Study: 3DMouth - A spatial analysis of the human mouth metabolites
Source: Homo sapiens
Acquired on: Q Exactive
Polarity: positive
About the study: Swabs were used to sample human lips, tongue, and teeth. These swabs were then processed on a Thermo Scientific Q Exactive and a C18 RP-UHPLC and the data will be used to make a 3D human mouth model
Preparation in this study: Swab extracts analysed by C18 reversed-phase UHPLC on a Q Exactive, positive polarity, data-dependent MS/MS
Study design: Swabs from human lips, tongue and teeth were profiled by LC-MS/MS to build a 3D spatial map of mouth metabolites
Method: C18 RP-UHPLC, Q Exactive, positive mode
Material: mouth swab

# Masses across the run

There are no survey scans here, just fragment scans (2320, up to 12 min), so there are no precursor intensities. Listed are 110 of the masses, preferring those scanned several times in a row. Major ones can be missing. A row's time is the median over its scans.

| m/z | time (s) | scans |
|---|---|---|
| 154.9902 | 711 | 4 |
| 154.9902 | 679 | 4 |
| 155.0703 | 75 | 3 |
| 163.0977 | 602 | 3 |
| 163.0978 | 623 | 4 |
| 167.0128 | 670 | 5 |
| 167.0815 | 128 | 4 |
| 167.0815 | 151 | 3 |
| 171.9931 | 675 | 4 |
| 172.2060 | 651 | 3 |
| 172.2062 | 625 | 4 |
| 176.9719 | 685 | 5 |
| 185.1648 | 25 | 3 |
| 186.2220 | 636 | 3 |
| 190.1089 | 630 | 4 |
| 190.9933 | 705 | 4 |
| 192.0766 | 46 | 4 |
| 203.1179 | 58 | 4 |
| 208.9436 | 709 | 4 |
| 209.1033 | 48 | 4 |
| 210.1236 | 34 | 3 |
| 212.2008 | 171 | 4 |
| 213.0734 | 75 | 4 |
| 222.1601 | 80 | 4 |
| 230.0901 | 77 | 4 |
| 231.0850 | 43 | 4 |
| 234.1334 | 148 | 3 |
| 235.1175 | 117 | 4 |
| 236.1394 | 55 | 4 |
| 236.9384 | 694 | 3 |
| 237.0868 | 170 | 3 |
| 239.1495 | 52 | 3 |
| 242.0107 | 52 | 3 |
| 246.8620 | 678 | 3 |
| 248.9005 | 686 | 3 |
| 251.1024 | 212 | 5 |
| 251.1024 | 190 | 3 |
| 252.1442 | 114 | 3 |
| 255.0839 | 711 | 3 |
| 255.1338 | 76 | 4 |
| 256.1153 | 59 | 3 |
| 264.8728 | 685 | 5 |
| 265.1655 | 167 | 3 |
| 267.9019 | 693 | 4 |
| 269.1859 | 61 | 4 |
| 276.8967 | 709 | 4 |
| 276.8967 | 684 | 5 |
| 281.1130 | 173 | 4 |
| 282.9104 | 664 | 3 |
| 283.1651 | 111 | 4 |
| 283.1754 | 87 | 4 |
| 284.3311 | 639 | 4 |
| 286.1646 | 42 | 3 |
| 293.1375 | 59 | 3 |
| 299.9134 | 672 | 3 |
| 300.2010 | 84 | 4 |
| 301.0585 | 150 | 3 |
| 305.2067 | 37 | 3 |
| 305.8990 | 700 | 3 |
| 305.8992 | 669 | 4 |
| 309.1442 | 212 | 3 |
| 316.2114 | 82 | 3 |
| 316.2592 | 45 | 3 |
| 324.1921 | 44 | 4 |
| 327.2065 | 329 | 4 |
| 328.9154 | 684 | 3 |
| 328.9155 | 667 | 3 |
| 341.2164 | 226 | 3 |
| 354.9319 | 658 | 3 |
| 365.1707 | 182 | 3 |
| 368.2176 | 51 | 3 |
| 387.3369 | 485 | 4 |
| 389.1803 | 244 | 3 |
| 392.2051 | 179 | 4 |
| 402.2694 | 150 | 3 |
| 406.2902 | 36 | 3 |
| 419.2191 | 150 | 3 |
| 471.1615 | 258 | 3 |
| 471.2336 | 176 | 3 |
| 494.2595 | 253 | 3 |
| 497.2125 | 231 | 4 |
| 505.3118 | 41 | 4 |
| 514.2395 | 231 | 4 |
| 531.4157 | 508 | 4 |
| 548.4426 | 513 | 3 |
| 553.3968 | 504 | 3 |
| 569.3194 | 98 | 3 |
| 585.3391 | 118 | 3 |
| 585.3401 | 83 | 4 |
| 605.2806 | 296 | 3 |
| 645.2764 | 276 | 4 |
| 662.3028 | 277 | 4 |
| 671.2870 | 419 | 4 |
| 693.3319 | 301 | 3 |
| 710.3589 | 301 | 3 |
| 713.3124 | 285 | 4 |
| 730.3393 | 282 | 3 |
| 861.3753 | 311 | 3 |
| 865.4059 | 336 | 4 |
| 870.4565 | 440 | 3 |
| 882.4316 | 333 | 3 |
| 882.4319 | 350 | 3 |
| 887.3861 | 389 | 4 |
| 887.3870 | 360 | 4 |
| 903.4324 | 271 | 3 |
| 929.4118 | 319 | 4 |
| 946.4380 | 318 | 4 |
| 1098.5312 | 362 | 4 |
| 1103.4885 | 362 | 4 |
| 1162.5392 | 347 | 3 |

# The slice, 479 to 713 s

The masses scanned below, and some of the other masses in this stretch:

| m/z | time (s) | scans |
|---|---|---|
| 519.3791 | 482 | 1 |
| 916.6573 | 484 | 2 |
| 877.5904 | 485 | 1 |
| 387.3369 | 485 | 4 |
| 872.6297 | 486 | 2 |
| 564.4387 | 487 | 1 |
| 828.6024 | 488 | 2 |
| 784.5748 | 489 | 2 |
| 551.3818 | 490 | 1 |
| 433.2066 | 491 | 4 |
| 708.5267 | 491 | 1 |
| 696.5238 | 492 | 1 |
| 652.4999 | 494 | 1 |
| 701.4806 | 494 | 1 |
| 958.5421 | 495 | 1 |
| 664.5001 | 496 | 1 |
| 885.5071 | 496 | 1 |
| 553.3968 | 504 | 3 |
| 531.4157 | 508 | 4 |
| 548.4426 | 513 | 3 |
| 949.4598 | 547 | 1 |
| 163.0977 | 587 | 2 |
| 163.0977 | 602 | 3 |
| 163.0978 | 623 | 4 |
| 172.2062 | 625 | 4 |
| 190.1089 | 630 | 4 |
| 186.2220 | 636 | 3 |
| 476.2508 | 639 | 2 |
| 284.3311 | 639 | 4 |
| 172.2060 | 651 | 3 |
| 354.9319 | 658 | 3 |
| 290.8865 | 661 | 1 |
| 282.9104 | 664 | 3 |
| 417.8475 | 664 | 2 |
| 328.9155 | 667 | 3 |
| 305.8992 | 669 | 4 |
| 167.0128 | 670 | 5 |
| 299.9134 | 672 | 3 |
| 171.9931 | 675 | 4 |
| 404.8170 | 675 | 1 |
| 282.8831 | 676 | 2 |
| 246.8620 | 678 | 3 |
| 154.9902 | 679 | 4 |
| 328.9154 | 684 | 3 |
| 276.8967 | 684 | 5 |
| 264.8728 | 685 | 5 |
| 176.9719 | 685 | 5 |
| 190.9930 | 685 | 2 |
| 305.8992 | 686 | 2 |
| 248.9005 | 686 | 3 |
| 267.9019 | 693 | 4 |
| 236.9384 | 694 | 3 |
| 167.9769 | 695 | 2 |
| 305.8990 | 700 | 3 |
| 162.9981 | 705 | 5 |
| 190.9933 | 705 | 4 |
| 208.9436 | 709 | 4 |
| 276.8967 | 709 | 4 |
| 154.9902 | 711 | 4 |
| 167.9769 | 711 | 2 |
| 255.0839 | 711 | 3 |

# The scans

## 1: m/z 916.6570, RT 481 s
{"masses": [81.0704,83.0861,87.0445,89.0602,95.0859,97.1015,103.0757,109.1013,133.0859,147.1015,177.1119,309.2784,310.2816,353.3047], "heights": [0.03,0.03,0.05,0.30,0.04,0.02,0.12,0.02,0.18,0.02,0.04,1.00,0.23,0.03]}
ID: [M+NH4]+ of C46H90O16; probably CCCCCCCCC=CCCCCCCCC(=O)OCCOCCOCCOCCOCCOCCOCCOCCOCCOCCOCCOCCOCCOCCO or a near isomer.
Peaks: 309.2784: C20H37O2+; 177.1119: C8H17O4+; 133.0859: C6H13O3+; 103.0757: C5H11O2+; 89.0602: C4H9O2+; 87.0445: C4H7O2+

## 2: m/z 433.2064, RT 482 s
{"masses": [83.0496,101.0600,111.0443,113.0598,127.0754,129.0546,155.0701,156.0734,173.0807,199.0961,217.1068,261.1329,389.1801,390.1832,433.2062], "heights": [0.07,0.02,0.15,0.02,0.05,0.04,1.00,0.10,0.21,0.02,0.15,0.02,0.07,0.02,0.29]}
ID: Tentatively 1,4,7,14,17,20-hexaoxacyclohexacosane-8,13,21,26-tetrone, O=C1CCCCC(=O)OCCOCCOC(=O)CCCCC(=O)OCCOCCO1 (C20H32O10, [M+H]+). Class: Carboxylic acids and derivatives.
Peaks: 433.2062: precursor; 389.1801: C18H29O9+ (loss of C2H4O); 217.1068: C10H17O5+; 173.0807: C8H13O4+; 129.0546: C6H9O3+; 127.0754: C7H11O2+; 111.0443: C6H7O2+; 83.0496: C5H7O+
Chance of each structure for C20H32O10 [M+H]+: 1,4,7,14,17,20-hexaoxacyclohexacosane-8,13,21,26-tetrone, O=C1CCCCC(=O)OCCOCCOC(=O)CCCCC(=O)OCCOCCO1: 67%; other: 33%

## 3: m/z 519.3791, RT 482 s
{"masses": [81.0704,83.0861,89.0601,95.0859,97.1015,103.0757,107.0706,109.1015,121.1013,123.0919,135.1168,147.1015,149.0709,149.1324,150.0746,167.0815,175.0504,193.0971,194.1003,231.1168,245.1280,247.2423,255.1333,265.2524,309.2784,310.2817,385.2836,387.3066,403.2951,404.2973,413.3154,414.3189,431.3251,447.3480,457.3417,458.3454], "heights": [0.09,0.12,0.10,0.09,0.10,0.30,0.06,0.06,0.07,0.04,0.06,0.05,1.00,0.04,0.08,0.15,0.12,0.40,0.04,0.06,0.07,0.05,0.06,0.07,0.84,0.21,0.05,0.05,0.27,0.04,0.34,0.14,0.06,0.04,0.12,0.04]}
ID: By mass alone: 97.1015 C7H13+, 89.0601 C4H9O2+, 83.0861 C6H11+. Candidate ion formulas, none certain: C30H51N2O5+, score 0.27.

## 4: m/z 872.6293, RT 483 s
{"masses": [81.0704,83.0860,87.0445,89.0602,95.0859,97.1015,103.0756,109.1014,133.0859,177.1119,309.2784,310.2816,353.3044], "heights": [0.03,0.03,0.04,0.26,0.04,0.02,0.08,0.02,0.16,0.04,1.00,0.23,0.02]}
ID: Ion C44H90NO15+, likely [M+NH4]+ of C44H86O15; structure open.
Peaks: 309.2784: C20H37O2+; 177.1119: C8H17O4+; 133.0859: C6H13O3+; 103.0756: C5H11O2+; 89.0602: C4H9O2+; 87.0445: C4H7O2+
Chance of each structure for C44H86O15 [M+NH4]+: CCCCCCCCC=CCCCCCCCC(=O)OCCOCCOCCOCCOCCOCCOCCOCCOCCOCCOCCOCCOCCO (in silico): 21%; other: 79%

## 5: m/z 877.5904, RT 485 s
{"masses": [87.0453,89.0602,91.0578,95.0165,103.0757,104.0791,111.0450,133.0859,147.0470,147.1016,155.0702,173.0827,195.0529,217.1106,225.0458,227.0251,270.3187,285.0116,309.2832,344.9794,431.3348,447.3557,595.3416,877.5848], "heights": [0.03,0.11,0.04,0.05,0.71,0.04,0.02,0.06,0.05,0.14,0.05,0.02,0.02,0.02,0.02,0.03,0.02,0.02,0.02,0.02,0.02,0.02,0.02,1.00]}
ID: Comes out with scan 4, and together they fit one molecule, C44H86O15, as [M+NH4]+ there and [M+Na]+ here. So this ion is probably C44H86NaO15+.
Peaks: 877.5848: precursor; 147.1016: C7H15O3+; 133.0859: C6H13O3+; 103.0757: C5H11O2+; 89.0602: C4H9O2+

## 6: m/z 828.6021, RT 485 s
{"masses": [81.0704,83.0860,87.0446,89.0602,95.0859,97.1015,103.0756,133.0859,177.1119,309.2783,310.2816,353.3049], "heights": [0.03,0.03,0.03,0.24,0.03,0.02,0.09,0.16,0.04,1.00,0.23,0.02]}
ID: Tentatively CCCCCCCCC=CCCCCCCCC(=O)OCCOCCOCCOCCOCCOCCOCCOCCOCCOCCOCCOCCO or a related isomer (C42H82O14, [M+NH4]+).
Peaks: 309.2783: C20H37O2+; 133.0859: C6H13O3+; 103.0756: C5H11O2+; 89.0602: C4H9O2+

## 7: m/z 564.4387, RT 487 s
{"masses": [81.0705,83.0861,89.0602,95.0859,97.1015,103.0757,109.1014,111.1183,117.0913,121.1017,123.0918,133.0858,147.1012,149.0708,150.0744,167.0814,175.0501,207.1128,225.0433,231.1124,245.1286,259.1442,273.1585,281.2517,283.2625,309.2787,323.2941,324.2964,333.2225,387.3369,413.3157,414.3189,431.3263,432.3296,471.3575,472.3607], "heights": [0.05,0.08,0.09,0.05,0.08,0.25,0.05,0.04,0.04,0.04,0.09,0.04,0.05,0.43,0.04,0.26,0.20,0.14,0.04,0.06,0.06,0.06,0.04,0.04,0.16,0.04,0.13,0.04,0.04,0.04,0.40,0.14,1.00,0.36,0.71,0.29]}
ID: Best ion formula, uncertain: C32H58N3O5+. Another ion of the same compound would help confirm this.
Peaks: 471.3575: C29H47N2O3+; 431.3263: C26H43N2O3+; 387.3369: C25H43N2O+; 323.2941: C21H39O2+; 309.2787: C20H37O2+; 283.2625: C18H35O2+; 259.1442: C15H19N2O2+; 245.1286: C14H17N2O2+; 231.1124: C13H15N2O2+; 207.1128: C11H15N2O2+; 175.0501: C9H7N2O2+; 167.0814: C8H11N2O2+; 149.0708: C8H9N2O+; 147.1012: C7H15O3+; 123.0918: C7H11N2+; 121.1017: C9H13+; 117.0913: C6H13O2+; 109.1014: C8H13+; 103.0757: C5H11O2+; 97.1015: C7H13+; 95.0859: C7H11+; 83.0861: C6H11+; 81.0705: C6H9+

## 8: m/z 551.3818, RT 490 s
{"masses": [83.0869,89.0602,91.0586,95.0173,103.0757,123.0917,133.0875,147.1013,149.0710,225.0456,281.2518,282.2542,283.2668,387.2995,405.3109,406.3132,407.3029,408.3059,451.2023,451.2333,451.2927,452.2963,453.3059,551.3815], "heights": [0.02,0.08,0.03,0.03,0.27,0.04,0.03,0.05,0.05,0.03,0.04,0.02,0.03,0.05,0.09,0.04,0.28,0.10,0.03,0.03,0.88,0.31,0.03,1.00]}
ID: Best ion formula, uncertain: C32H52N2NaO4+. Another ion of the same compound would help confirm this.
Peaks: 551.3815: precursor; 451.2927: C26H40N2NaO3+; 281.2518: C18H33O2+; 149.0710: C8H9N2O+; 147.1013: C7H15O3+; 123.0917: C7H11N2+; 103.0757: C5H11O2+

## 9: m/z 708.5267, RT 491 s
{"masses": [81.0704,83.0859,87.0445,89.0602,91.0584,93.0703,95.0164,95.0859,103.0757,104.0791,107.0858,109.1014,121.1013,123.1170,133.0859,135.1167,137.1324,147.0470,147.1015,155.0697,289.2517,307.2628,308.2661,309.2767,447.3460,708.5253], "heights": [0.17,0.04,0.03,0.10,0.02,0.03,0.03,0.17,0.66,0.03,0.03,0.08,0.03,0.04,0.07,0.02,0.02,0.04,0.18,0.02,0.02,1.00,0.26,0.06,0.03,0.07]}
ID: Ion C37H74NO11+, likely [M+NH4]+ of C37H70O11; structure open.
Peaks: 708.5253: precursor; 309.2767: C20H37O2+; 307.2628: C20H35O2+; 147.1015: C7H15O3+; 123.1170: C9H15+; 109.1014: C8H13+; 103.0757: C5H11O2+; 95.0859: C7H11+; 83.0859: C6H11+; 81.0704: C6H9+
Chance of each structure for C37H70O11 [M+NH4]+: CCCCCC=CCC=CCCCCCCCC(=O)OCCOCCOCCOCCOCCOCCOCCOCCOCCOC (in silico): 14%; other: 86%

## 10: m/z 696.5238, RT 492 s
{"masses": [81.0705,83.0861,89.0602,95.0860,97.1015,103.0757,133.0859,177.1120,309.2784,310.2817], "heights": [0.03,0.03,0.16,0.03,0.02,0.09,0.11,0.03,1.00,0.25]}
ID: Tentatively CCCCCCCCC=CCCCCCCCC(=O)OCCOCCOCCOCCOCCOCCOCCOCCOCCO or a related isomer (C36H70O11, [M+NH4]+).
Peaks: 309.2784: C20H37O2+; 133.0859: C6H13O3+; 103.0757: C5H11O2+; 89.0602: C4H9O2+

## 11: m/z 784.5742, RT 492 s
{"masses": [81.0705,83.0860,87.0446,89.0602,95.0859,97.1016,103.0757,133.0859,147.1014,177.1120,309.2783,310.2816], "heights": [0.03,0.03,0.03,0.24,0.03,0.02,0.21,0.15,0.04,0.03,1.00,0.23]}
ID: Ion C40H82NO13+, likely [M+NH4]+ of C40H78O13; structure open.
Peaks: 309.2783: C20H37O2+; 147.1014: C7H15O3+; 133.0859: C6H13O3+; 103.0757: C5H11O2+; 89.0602: C4H9O2+
Chance of each structure for C40H78O13 [M+NH4]+: CCCCCCCCC=CCCCCCCCC(=O)OCCOCCOCCOCCOCCOCCOCCOCCOCCOCCOCCO (in silico): 11%; other: 89%

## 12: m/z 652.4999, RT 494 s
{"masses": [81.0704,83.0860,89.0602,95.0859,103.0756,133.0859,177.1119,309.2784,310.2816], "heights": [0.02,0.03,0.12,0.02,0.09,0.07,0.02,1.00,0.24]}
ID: Tentatively CCCCCCCCC=CCCCCCCCC(=O)OCCOCCOCCOCCOCCOCCOCCOCCO or a related isomer (C34H66O10, [M+NH4]+). Class: Fatty Acyls.
Peaks: 309.2784: C20H37O2+; 103.0756: C5H11O2+

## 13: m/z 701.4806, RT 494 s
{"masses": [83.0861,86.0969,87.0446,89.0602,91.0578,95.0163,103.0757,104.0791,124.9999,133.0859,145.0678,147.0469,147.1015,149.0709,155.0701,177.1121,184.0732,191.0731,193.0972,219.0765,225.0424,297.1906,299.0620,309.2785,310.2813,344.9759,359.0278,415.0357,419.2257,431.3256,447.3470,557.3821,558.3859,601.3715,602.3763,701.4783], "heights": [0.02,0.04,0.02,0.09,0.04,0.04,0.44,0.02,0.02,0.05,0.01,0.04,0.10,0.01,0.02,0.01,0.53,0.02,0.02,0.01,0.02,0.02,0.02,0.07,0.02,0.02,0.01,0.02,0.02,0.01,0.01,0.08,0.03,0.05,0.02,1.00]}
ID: Appears at about the same time as scan 10, and the two masses fit one molecule, C36H70O11, as [M+NH4]+ there and [M+Na]+ here. Going by this scan only: By mass alone: 89.0602 C4H9O2+, 86.0969 C5H12N+. Possible markers: 89.0602 (polyethylene glycol unit).

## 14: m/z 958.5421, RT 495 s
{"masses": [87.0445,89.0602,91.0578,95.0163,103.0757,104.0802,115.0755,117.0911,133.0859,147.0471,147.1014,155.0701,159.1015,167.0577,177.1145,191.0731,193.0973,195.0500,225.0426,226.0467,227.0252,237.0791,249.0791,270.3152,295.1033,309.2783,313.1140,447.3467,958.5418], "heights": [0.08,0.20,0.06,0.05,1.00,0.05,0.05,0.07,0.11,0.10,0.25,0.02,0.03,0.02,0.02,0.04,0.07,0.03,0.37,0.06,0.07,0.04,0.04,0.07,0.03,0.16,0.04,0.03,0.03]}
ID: By mass alone: 89.0602 C4H9O2+, 87.0445 C4H7O2+. Possible markers: 89.0602 (polyethylene glycol unit).

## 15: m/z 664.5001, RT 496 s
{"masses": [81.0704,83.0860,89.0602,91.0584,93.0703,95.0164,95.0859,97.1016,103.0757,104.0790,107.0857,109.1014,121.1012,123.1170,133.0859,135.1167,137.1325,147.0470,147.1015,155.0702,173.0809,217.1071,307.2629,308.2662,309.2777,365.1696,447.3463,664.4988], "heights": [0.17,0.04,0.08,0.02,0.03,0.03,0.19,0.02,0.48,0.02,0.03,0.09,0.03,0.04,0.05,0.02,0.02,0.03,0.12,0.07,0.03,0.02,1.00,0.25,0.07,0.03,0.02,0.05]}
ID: Best ion formula, uncertain: C35H70NO10+.
Peaks: 664.4988: precursor; 309.2777: C20H37O2+; 307.2629: C20H35O2+; 147.1015: C7H15O3+; 123.1170: C9H15+; 109.1014: C8H13+; 103.0757: C5H11O2+; 95.0859: C7H11+; 83.0860: C6H11+; 81.0704: C6H9+
Chance of each structure for C35H66O10 [M+NH4]+: CCCCCC=CCC=CCCCCCCCC(=O)OCCOCCOCCOCCOCCOCCOCCOCCOC (in silico): 14%; other: 86%

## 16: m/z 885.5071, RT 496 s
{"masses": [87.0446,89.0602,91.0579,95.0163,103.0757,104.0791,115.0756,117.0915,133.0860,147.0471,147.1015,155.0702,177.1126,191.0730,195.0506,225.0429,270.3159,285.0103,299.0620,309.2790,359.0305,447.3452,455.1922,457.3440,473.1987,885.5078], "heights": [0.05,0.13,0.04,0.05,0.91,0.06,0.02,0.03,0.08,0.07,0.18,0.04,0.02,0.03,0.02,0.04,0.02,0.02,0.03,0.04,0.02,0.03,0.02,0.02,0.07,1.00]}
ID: By mass alone: 89.0602 C4H9O2+, 87.0446 C4H7O2+.

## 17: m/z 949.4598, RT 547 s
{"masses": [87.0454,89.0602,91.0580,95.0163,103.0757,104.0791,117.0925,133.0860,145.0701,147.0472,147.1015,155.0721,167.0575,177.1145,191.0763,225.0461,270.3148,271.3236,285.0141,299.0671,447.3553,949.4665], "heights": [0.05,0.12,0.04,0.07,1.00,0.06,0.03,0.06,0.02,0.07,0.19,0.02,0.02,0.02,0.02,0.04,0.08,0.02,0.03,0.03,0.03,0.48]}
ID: By mass alone: 89.0602 C4H9O2+, 87.0454 C4H7O2+.

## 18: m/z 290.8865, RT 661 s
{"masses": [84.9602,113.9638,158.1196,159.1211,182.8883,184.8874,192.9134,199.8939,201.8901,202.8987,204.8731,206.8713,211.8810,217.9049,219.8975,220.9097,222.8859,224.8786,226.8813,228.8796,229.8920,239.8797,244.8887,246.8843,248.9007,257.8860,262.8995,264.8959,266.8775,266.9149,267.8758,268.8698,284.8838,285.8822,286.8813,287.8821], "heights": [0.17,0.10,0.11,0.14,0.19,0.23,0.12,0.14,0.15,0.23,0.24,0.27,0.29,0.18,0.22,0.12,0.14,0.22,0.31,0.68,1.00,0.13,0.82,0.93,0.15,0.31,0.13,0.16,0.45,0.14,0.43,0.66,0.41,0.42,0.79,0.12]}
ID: Likely inorganic or metal-containing ion.

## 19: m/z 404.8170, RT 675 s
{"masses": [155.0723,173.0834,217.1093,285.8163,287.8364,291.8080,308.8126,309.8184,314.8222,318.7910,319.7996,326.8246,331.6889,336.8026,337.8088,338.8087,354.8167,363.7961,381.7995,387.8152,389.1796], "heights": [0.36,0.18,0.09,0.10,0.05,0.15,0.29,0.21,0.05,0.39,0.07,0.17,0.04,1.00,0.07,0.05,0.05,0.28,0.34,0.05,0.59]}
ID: Likely inorganic or metal-containing ion.

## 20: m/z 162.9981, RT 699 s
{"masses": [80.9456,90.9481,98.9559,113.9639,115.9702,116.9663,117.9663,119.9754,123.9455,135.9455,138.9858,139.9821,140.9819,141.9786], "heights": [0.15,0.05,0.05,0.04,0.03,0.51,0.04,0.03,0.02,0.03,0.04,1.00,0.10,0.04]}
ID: Likely inorganic or metal-containing ion.

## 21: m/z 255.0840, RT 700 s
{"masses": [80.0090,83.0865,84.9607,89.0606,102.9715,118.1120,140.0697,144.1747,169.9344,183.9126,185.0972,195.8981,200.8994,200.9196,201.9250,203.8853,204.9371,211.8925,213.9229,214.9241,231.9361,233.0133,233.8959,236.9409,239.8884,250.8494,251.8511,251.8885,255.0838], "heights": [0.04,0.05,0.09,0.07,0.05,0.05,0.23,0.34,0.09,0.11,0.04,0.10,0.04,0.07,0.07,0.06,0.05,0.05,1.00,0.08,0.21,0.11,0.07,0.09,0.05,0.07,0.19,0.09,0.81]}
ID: Likely inorganic or metal-containing ion. This scan alone may not settle the call.

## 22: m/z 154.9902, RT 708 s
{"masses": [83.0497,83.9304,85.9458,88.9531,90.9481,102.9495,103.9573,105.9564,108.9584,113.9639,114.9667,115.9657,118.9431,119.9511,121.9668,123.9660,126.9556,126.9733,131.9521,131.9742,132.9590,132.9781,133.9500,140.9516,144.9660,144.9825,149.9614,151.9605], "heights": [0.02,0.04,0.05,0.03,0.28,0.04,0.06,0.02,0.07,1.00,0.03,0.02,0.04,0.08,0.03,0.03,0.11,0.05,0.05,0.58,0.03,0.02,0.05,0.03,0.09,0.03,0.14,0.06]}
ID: Likely inorganic or metal-containing ion.

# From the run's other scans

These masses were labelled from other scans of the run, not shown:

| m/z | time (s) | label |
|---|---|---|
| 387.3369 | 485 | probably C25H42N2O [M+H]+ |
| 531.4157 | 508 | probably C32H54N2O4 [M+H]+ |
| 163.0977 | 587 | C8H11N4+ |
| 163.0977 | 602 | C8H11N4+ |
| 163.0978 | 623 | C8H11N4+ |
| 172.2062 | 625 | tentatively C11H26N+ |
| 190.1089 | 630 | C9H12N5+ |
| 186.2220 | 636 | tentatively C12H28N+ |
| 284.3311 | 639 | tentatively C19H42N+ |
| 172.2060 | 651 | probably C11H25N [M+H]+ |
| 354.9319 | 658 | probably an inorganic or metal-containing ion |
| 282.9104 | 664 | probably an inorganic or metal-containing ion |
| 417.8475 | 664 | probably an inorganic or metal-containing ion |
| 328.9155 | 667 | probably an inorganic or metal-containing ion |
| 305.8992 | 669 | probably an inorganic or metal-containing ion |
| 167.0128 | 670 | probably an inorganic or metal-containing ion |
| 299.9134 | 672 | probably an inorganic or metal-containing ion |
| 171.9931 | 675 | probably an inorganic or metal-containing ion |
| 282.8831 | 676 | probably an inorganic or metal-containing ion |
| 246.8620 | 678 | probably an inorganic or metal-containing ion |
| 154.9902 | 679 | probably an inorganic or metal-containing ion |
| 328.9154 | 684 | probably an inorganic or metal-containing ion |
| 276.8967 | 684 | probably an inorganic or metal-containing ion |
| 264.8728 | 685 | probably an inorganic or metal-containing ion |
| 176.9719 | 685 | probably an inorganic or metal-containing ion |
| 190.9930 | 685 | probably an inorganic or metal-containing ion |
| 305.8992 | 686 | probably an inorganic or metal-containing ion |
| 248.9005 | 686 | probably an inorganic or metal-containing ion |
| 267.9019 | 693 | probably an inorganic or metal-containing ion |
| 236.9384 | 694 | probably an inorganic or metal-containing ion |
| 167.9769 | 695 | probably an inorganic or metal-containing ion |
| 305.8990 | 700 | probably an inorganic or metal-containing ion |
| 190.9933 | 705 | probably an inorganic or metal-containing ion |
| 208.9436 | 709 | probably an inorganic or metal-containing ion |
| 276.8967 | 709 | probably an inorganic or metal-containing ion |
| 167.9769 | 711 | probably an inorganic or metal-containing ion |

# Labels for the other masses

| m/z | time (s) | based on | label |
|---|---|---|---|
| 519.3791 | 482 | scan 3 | unknown |
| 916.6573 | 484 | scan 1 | likely CCCCCCCCC=CCCCCCCCC(=O)OCCOCCOCCOCCOCCOCCOCCOCCOCCOCCOCCOCCOCCOCCO or an isomer, C46H90O16 [M+NH4]+, usually a lab contaminant |
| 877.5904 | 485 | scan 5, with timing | probably [M+Na]+ of the molecule that gives 872.6297 (C44H86O15), in a PEG-type series, so probably a contaminant |
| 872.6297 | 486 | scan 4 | probably C44H86O15 [M+NH4]+, in a PEG-type series, so probably a contaminant |
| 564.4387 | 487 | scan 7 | tentatively C32H58N3O5+ |
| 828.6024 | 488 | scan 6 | tentatively CCCCCCCCC=CCCCCCCCC(=O)OCCOCCOCCOCCOCCOCCOCCOCCOCCOCCOCCOCCO or an isomer, C42H82O14 [M+NH4]+, usually a lab contaminant |
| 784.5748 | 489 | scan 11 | probably C40H78O13 [M+NH4]+, in a PEG-type series, so probably a contaminant |
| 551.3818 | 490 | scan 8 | tentatively C32H52N2NaO4+ |
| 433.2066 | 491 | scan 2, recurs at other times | tentatively 1,4,7,14,17,20-hexaoxacyclohexacosane-8,13,21,26-tetrone, C20H32O10 [M+H]+, usually a lab contaminant (perhaps background, or a peak's tail) |
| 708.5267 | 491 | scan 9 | probably C37H70O11 [M+NH4]+ |
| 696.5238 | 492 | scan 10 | tentatively CCCCCCCCC=CCCCCCCCC(=O)OCCOCCOCCOCCOCCOCCOCCOCCOCCO or an isomer, C36H70O11 [M+NH4]+, usually a lab contaminant |
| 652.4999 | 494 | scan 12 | tentatively CCCCCCCCC=CCCCCCCCC(=O)OCCOCCOCCOCCOCCOCCOCCOCCO or an isomer, C34H66O10 [M+NH4]+, usually a lab contaminant |
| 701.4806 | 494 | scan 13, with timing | probably [M+Na]+ of the molecule that gives 696.5238 (C36H70O11), usually a lab contaminant |
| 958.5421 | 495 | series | probably an ethoxylated polymer, one of a series 44.026 Da apart in neutral mass |
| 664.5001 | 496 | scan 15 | tentatively C35H70NO10+ |
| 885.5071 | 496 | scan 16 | unknown |
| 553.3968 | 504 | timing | probably [M+Na]+ of the molecule that gives 531.4157 (C32H54N2O4) |
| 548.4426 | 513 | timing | probably [M+NH4]+ of the molecule that gives 531.4157 (C32H54N2O4) |
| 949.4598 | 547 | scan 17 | unknown |
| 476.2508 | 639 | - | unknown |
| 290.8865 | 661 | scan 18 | probably an inorganic or metal-containing ion |
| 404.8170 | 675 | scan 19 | probably an inorganic or metal-containing ion |
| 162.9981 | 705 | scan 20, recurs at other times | probably an inorganic or metal-containing ion (perhaps background, or a peak's tail) |
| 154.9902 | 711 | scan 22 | probably an inorganic or metal-containing ion |
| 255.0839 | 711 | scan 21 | probably an inorganic or metal-containing ion |

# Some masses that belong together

- At 486 s, 2 masses probably come from one molecule, C44H86O15, in a PEG-type series, so probably a contaminant: 872.6297 [M+NH4]+ and 877.5904 [M+Na]+.
- At 492 s, 2 masses probably come from one molecule, tentatively CCCCCCCCC=CCCCCCCCC(=O)OCCOCCOCCOCCOCCOCCOCCOCCOCCO or an isomer (C36H70O11), usually a lab contaminant: 696.5238 [M+NH4]+ and 701.4806 [M+Na]+.
- At 508 s, 3 masses probably come from one molecule, C32H54N2O4: 531.4157 [M+H]+, 553.3968 [M+Na]+ and 548.4426 [M+NH4]+.